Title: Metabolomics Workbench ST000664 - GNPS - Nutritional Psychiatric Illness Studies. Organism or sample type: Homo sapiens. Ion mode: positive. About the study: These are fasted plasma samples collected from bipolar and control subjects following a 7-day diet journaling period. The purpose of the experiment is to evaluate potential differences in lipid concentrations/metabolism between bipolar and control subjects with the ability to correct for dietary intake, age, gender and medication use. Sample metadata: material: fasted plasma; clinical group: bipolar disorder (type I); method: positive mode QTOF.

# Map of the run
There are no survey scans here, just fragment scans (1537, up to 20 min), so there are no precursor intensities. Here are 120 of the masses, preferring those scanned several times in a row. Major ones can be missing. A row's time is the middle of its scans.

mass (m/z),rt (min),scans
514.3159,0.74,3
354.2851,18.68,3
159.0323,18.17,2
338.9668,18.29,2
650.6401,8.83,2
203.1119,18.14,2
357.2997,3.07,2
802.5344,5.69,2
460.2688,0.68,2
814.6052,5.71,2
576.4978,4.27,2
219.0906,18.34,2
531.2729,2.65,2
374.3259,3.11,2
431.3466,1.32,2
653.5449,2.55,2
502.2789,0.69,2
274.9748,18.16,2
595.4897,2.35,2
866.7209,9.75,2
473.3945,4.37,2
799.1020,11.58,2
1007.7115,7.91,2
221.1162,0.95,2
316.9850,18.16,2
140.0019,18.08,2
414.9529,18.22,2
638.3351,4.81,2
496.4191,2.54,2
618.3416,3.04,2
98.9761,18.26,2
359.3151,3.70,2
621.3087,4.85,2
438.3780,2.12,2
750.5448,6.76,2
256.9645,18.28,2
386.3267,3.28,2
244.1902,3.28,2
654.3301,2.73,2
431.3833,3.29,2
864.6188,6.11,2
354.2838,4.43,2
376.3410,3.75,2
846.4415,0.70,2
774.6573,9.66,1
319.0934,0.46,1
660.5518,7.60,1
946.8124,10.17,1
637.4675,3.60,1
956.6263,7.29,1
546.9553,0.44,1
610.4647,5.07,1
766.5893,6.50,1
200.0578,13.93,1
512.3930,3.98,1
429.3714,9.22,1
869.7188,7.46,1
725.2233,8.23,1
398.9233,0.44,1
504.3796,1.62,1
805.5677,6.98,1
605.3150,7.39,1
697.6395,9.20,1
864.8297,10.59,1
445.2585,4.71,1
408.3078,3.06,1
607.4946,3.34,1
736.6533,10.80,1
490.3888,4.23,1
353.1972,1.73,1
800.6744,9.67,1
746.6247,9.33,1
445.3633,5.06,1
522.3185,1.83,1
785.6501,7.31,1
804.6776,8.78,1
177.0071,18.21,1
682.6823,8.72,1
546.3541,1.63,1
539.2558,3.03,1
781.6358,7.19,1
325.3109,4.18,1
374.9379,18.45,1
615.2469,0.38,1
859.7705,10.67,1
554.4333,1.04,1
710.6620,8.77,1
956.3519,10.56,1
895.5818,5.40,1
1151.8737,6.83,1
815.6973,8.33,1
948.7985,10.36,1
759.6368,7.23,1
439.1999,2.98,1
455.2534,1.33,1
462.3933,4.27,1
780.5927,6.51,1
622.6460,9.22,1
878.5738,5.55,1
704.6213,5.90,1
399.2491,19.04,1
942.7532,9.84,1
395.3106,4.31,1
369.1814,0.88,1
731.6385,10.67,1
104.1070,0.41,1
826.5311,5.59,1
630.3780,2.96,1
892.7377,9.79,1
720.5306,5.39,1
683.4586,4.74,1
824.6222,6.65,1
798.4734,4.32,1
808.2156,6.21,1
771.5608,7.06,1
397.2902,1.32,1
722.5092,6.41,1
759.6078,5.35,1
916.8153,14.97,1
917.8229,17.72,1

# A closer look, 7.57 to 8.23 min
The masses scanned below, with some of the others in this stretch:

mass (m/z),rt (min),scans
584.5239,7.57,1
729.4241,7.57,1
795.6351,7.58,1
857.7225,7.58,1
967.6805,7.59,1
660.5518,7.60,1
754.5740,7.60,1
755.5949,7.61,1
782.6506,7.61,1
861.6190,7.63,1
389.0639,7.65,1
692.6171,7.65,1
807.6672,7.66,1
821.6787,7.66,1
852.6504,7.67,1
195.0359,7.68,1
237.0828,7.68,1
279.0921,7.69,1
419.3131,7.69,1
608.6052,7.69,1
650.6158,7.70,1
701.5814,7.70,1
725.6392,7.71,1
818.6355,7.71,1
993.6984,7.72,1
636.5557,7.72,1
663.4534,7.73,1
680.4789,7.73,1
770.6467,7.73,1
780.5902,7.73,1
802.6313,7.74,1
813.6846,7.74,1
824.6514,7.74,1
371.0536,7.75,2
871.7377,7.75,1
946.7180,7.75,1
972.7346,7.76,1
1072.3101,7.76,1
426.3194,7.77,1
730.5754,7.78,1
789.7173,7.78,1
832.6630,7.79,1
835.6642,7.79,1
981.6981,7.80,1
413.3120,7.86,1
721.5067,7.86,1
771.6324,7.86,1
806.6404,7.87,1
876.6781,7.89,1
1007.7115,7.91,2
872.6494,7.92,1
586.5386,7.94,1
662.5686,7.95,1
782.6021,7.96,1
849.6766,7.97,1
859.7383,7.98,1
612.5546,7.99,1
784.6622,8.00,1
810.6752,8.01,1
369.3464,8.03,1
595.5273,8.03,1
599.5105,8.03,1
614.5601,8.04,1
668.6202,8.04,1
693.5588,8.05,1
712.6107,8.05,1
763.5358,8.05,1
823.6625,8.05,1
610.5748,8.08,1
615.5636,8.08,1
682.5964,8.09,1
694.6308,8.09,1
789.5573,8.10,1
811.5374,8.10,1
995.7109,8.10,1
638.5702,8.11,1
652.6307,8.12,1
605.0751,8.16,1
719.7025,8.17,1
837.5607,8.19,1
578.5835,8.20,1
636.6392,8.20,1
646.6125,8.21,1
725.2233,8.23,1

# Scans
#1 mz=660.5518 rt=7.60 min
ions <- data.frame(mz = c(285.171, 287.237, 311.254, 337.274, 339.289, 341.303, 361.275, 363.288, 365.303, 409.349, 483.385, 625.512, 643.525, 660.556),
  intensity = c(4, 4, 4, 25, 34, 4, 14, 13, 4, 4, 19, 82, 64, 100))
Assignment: The ion is C41H74NO5+.

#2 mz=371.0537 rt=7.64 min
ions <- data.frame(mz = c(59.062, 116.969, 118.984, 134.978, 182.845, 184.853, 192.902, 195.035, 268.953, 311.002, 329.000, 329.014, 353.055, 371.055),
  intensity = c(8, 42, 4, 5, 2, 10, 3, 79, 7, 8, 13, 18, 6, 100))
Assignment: Reads as metal adduct ion.

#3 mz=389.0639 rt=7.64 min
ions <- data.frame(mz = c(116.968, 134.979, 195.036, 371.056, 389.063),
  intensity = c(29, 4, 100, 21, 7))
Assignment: The ion at 195.036 would be the monomer if this is a proton-bound dimer. Neutral losses: H2O to 371.056.

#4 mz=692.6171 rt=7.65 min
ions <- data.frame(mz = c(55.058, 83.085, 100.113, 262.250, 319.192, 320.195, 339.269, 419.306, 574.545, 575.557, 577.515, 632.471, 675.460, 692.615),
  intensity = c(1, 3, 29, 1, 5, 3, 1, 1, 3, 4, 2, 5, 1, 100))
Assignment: By mass alone: 100.113 C6H14N+, 83.085 C6H11+.

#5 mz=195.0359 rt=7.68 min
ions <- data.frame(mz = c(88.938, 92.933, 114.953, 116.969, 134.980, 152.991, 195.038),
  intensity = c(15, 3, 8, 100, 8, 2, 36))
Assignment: Reads as inorganic or metal-containing ion.

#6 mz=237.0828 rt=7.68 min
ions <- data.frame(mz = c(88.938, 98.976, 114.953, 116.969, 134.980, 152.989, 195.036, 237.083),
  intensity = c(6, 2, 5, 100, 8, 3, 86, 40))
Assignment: Reads as inorganic or metal-containing ion.

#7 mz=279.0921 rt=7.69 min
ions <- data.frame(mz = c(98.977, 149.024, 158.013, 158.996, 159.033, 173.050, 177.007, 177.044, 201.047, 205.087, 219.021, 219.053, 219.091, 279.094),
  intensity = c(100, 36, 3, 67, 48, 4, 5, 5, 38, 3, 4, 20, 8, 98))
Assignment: The ion is C18H16OP+. Some main peaks are unassigned, so the spectrum may be mixed.

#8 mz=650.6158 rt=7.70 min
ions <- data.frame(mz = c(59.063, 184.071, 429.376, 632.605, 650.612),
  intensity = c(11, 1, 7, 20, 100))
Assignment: Reads as inorganic or metal-containing ion. A better scan would help confirm this.

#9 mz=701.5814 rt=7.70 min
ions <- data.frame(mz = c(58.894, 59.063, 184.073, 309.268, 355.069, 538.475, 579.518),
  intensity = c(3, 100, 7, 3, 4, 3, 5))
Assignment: Ion formula probably C43H77N2O5+. This ion alone may not settle the call.

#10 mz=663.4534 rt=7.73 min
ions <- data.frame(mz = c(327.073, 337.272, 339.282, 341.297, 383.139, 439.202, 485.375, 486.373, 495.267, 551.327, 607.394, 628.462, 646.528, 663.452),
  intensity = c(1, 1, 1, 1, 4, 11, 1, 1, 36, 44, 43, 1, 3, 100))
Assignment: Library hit: Tris(2,4-di-tert-butylphenyl)phosphate; C42H63O4P; [M+H]+; c1(OP(=O)(Oc2ccc(C(C)(C)C)cc2C(C)(C)C)Oc2ccc(C(C)(C)C)cc2C(C)(C)C)ccc(C(C)(C)C)cc1C(C)(C)C. Class: Organic phosphoric acids and derivatives.
Peak formulas, by exact mass: 663.452 precursor; 607.394 C38H56O4P+; 551.327 C34H48O4P+; 495.267 C30H40O4P+; 439.202 C26H32O4P+; 383.139 C22H24O4P+

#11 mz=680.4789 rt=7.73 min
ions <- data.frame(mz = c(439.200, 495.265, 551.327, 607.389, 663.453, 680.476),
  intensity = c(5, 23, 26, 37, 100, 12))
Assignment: Appears at about the same time as scan 10, and the two masses fit one molecule, C42H63O4P, as [M+H]+ there and [M+NH4]+ here. [M+NH4]+ of C42H63O4P; probably Tris(2,4-di-tert-butylphenyl)phosphate, CC(C)(C)c1ccc(OP(=O)(Oc2ccc(C(C)(C)C)cc2C(C)(C)C)Oc2ccc(C(C)(C)C)cc2C(C)(C)C)c(C(C)(C)C)c1 or a near isomer. Likely class: Organic phosphoric acids and derivatives.
Peak formulas, by exact mass: 680.476 precursor; 663.453 C42H64O4P+; 607.389 C38H56O4P+; 551.327 C34H48O4P+; 495.265 C30H40O4P+
Possible structures for C42H63O4P [M+NH4]+ (probability): Tris(2,4-di-tert-butylphenyl)phosphate, CC(C)(C)c1ccc(OP(=O)(Oc2ccc(C(C)(C)C)cc2C(C)(C)C)Oc2ccc(C(C)(C)C)cc2C(C)(C)C)c(C(C)(C)C)c1 0.41; tris(3,5-ditert-butylphenyl) phosphate, CC(C)(C)c1cc(OP(=O)(Oc2cc(C(C)(C)C)cc(C(C)(C)C)c2)Oc2cc(C(C)(C)C)cc(C(C)(C)C)c2)cc(C(C)(C)C)c1 0.04; not listed 0.55

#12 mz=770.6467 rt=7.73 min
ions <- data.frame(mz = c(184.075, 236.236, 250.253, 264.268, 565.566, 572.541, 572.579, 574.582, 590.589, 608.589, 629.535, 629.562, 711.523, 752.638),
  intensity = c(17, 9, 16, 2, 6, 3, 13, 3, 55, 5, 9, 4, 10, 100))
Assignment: Probably HexCer 39:1;O2, C45H87NO8, as [M+H]+.
Peak formulas, by exact mass: 752.638 C45H86NO7+; 629.535 C37H73O7+; 590.589 C39H76NO2+; 572.579 C39H74NO+; 250.253 C17H32N+; 236.236 C16H30N+; 184.075 C12H10NO+

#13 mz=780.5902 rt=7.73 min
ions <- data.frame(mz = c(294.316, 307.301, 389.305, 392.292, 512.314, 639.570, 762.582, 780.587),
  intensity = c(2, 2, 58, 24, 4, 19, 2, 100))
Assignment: A weak lead: PE O-40:5, C45H82NO7P, [M+H]+.
Peak formulas, by exact mass: 780.587 precursor; 639.570 C43H75O3+; 512.314 C27H47NO6P+; 392.292 C20H43NO4P+; 389.305 C25H41O3+

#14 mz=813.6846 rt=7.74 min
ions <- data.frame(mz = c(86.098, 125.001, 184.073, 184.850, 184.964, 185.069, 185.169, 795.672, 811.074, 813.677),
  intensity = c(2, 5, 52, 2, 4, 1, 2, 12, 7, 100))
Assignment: SM 42:2;O2, C47H93N2O6P, [M+H]+; sphingomyelin by its class-specific fragments.
Peak formulas, by exact mass: 813.677 precursor; 795.672 C47H92N2O5P+; 184.073 C5H15NO4P+; 125.001 C2H6O4P+

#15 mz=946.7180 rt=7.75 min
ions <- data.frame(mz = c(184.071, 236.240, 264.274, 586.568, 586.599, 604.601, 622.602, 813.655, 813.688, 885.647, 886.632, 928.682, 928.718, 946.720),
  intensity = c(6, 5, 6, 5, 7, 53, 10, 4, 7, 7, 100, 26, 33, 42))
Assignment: The ion is C52H100NO13+. Likely class: Sphingolipids.
Peak formulas, by exact mass: 946.720 precursor; 928.718 C52H98NO12+; 928.682 C52H96O13+•; 813.688 C48H93O9+; 604.601 C40H78NO2+

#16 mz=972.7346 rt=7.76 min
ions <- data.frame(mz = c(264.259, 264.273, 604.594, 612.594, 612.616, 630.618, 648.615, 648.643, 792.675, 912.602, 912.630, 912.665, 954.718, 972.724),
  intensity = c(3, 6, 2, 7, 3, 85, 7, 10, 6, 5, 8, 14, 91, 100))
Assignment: The ion is C54H102NO13+. A better scan would help confirm this.

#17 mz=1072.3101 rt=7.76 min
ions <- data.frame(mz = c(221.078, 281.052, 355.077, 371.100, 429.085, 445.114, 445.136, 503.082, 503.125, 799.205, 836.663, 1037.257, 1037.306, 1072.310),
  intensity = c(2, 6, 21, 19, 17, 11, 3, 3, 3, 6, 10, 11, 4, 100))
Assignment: Reads as siloxane background ion. A better scan would help confirm this.

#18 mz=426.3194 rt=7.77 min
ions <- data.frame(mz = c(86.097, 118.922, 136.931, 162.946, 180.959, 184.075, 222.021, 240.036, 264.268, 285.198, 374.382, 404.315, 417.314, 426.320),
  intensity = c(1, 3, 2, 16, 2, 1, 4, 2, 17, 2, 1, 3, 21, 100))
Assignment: Neutral losses: C6H10O5 to 264.268. By mass alone: 86.097 C5H12N+.

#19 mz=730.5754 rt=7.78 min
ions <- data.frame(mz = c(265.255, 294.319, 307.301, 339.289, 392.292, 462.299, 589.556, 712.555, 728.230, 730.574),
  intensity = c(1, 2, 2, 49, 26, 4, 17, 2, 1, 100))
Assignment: A weak lead: PE O-36:2, C41H80NO7P, [M+H]+.
Peak formulas, by exact mass: 730.574 precursor; 589.556 C39H73O3+; 462.299 C23H45NO6P+; 392.292 C20H43NO4P+; 339.289 C21H39O3+; 307.301 C21H39O+

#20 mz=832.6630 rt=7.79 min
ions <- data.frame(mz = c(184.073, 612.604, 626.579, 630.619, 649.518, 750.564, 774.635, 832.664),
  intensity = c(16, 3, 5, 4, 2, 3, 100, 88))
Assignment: Probably HexCer 42:2;O2, C48H91NO8, as [M+Na]+. This ion alone may not settle the call.

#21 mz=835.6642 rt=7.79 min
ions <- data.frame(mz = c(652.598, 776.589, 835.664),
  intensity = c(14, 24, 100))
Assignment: Comes out with scan 14, and the two masses fit one molecule, C47H93N2O6P, as [M+H]+ there and [M+Na]+ here. So this ion is probably C47H93N2NaO6P+.

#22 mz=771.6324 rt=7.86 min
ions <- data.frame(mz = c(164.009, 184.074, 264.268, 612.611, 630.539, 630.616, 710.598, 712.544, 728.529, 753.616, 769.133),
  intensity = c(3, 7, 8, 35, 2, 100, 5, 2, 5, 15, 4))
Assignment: The ion is C44H88N2O6P+. Likely class: Organic phosphoric acids and derivatives.
Peak formulas, by exact mass: 612.611 C42H78NO+; 264.268 C18H34N+; 184.074 C5H15NO4P+

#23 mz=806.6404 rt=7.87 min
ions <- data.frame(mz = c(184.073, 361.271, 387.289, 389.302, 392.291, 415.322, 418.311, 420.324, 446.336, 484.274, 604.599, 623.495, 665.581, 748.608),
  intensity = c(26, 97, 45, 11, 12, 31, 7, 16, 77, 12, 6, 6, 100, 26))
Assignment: Ion formula probably C46H89NNaO8+. This ion alone may not settle the call.
Peak formulas, by exact mass: 604.599 C38H79NNaO2+; 389.302 C23H42NaO3+; 361.271 C21H38NaO3+

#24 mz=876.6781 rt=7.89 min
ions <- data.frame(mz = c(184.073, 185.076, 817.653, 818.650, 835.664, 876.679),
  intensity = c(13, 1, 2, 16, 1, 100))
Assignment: [M+H]+ of PC O-44:6, C52H94NO7P (rule-based lipid annotation).
Peak formulas, by exact mass: 876.679 precursor; 818.650 C49H89NO6P+; 817.653 C50H90O6P+; 184.073 C5H15NO4P+

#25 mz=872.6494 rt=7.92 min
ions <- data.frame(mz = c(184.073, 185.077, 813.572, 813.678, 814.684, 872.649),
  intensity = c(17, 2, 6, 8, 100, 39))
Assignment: Ion formula probably C50H92NNaO7P+. Some main peaks are unassigned, so the spectrum may be mixed.

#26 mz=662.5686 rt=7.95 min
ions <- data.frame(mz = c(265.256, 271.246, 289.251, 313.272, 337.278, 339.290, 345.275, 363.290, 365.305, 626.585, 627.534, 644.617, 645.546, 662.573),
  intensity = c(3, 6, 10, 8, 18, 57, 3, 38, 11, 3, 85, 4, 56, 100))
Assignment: The ion is C41H76NO5+. Likely class: Glycerolipids.
Peak formulas, by exact mass: 662.573 precursor; 645.546 C41H73O5+; 627.534 C41H71O4+; 365.305 C23H41O3+; 363.290 C23H39O3+; 339.290 C21H39O3+; 337.278 C24H35N+•

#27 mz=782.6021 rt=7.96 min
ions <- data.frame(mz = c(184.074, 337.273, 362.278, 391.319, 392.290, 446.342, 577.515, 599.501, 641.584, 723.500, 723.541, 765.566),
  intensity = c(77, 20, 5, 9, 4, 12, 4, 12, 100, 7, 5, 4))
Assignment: Ion formula probably C45H85NO7P+. A better scan would help confirm this.
Peak formulas, by exact mass: 446.342 C24H49NO4P+; 391.319 C25H43O3+; 337.273 C21H37O3+; 184.074 C5H15NO4P+

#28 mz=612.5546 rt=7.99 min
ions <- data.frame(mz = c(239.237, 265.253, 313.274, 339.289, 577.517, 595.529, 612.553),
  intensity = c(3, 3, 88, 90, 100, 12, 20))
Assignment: diacylglycerol; DG 16:0_18:1; C37H70O5; [M+NH4]+.
Peak formulas, by exact mass: 612.553 precursor; 595.529 C37H71O5+; 339.289 C21H39O3+; 313.274 C19H37O3+

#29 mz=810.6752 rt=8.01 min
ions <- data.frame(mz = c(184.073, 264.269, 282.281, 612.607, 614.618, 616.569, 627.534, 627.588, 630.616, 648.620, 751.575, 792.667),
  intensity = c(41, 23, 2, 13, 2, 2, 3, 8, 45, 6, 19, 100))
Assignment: Neutral losses: H2O to 792.667, C6H12O6 to 630.616.

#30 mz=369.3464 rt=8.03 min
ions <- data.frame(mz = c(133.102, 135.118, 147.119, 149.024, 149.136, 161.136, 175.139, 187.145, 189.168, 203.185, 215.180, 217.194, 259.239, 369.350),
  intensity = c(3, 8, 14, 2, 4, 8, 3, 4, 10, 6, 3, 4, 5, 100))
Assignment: By mass alone: 135.118 C10H15+, 133.102 C10H13+.

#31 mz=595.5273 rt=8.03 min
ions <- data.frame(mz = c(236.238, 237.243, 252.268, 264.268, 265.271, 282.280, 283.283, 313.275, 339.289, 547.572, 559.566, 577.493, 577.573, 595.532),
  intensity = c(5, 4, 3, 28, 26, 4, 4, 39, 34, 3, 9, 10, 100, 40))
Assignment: Elutes with scan 28, and together they fit one molecule, C37H70O5, as [M+NH4]+ there and [M+H]+ here. So this ion is probably C37H71O5+.

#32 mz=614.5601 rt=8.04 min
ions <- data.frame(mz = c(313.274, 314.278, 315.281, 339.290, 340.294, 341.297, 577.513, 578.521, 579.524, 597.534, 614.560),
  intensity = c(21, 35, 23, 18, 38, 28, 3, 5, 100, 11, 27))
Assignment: The ion is C37H74NO5+. Likely class: Glycerolipids. What was isolated is the M+2 isotope of that ion.

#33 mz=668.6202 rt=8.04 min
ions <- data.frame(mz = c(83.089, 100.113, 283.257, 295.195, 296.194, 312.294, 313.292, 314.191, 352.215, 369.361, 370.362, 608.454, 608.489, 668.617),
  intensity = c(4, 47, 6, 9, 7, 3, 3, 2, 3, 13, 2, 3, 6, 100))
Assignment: By mass alone: 100.113 C6H14N+. Candidate ion formulas, none certain: C41H82NO5+, score 0.29.

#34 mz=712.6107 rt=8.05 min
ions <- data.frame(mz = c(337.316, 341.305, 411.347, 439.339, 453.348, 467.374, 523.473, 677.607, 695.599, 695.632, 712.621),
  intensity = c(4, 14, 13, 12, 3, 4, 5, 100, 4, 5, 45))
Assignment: Ion formula probably C42H82NO7+. A better scan would help confirm this. Some main peaks are unassigned, so the spectrum may be mixed.

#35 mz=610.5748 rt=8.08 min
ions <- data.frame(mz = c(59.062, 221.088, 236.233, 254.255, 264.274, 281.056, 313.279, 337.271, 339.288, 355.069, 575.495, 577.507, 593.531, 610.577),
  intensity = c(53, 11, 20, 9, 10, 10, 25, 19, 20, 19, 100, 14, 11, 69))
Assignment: Ion formula probably C38H76NO4+.

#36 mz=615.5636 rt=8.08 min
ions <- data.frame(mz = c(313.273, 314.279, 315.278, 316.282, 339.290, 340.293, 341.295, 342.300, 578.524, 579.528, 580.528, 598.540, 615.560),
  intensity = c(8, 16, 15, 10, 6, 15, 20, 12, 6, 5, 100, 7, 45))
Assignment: Neutral losses: H2O + NH3 to 580.528. Candidate ion formulas, none certain: C36H75N2O5+, score 0.64. Assuming C36H75N2O5+: fragment formulas: 598.540 C36H72NO5+, 580.528 C36H70NO4+, 342.300 C20H40NO3+, 313.273 C19H37O3+.

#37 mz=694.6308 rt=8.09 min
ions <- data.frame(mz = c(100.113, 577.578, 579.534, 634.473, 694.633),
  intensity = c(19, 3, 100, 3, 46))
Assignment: Ion formula probably C43H84NO5+.
Peak formulas, by exact mass: 694.633 precursor; 579.534 C37H71O4+; 100.113 C6H14N+

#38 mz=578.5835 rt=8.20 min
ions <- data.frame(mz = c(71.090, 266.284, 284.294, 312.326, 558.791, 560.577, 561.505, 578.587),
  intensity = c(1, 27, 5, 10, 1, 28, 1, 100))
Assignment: The ion is C38H76NO2+.
Peak formulas, by exact mass: 578.587 precursor; 560.577 C38H74NO+; 312.326 C20H42NO+; 284.294 C18H38NO+; 266.284 C18H36N+

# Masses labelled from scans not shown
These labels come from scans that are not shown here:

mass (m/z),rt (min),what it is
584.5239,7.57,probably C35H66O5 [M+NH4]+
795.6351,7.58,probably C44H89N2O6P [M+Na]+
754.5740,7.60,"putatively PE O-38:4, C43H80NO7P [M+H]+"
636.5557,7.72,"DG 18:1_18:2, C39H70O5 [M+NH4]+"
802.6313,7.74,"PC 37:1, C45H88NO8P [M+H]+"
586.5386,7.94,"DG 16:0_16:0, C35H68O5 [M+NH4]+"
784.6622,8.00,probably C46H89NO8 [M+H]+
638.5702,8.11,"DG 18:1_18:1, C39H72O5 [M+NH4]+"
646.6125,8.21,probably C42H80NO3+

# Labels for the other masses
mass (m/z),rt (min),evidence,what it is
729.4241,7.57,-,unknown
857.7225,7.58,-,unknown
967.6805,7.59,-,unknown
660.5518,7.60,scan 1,probably C41H74NO5+
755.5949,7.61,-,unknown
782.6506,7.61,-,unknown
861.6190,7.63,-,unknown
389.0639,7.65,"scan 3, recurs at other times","unknown (perhaps background, or a peak's tail)"
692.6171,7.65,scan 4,unknown
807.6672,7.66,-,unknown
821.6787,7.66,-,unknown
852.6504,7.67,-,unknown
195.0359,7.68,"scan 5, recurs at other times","probably an inorganic or metal-containing ion (perhaps background, or a peak's tail)"
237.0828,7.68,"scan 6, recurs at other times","probably an inorganic or metal-containing ion (perhaps background, or a peak's tail)"
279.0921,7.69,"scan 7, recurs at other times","probably C18H16OP+ (the spectrum may be mixed) (perhaps background, or a peak's tail)"
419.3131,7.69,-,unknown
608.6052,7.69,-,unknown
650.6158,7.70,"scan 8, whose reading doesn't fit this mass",unknown
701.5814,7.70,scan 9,tentatively C43H77N2O5+
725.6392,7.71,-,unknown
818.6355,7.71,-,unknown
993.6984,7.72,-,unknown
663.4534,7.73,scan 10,"putatively Tris(2,4-di-tert-butylphenyl)phosphate, C42H63O4P [M+H]+, usually a lab contaminant"
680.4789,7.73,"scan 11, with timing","probably [M+NH4]+ of the molecule that gives 663.4534 (putatively Tris(2,4-di-tert-butylphenyl)phosphate), usually a lab contaminant"
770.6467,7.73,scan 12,"likely HexCer 39:1;O2, C45H87NO8 [M+H]+"
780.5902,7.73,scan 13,"tentatively PE O-40:5, C45H82NO7P [M+H]+"
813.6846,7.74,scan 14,"SM 42:2;O2, C47H93N2O6P [M+H]+"
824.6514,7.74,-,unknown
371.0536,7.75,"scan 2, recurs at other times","probably a metal adduct ion (perhaps background, or a peak's tail)"
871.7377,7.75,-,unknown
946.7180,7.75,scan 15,C52H100NO13+
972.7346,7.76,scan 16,probably C54H102NO13+
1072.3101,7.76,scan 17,probably a siloxane background ion
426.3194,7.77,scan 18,unknown
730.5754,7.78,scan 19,"tentatively PE O-36:2, C41H80NO7P [M+H]+"
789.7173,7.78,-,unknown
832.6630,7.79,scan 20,"likely HexCer 42:2;O2, C48H91NO8 [M+Na]+"
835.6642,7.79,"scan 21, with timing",probably [M+Na]+ of the molecule that gives 813.6846 (SM 42:2;O2)
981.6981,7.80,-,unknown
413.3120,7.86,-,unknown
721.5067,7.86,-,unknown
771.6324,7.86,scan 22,C44H88N2O6P+
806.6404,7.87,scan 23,tentatively C46H89NNaO8+
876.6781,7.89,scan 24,"PC O-44:6, C52H94NO7P [M+H]+"
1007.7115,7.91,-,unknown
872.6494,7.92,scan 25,tentatively C50H92NNaO7P+ (the spectrum may be mixed)
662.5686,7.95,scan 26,C41H76NO5+
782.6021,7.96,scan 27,tentatively C45H85NO7P+
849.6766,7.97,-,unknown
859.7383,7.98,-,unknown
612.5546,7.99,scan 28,"DG 16:0_18:1, C37H70O5 [M+NH4]+"
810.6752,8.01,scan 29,unknown
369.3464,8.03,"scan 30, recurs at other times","unknown (perhaps background, or a peak's tail)"
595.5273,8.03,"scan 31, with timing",probably [M+H]+ of the molecule that gives 612.5546 (DG 16:0_18:1)
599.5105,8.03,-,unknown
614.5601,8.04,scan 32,perhaps an isotope peak of C37H74NO5+
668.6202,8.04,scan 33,unknown
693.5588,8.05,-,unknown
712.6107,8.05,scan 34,tentatively C42H82NO7+ (the spectrum may be mixed)
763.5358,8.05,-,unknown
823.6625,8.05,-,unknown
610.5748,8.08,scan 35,tentatively C38H76NO4+
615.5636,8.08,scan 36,unknown
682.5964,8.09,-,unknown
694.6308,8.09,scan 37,tentatively C43H84NO5+
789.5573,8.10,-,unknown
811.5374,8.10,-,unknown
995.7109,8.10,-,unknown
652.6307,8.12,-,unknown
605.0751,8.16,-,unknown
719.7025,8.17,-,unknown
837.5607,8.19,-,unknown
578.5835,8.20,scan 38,C38H76NO2+
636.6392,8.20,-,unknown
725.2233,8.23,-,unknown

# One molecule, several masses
- At 7.73 min, 2 masses probably come from one molecule, putatively Tris(2,4-di-tert-butylphenyl)phosphate (C42H63O4P), usually a lab contaminant: 663.4534 [M+H]+ and 680.4789 [M+NH4]+.
- At 7.74 min, 2 masses probably come from one molecule, SM 42:2;O2 (C47H93N2O6P): 813.6846 [M+H]+ and 835.6642 [M+Na]+.
- At 7.99 min, 2 masses probably come from one molecule, DG 16:0_18:1 (C37H70O5): 612.5546 [M+NH4]+ and 595.5273 [M+H]+.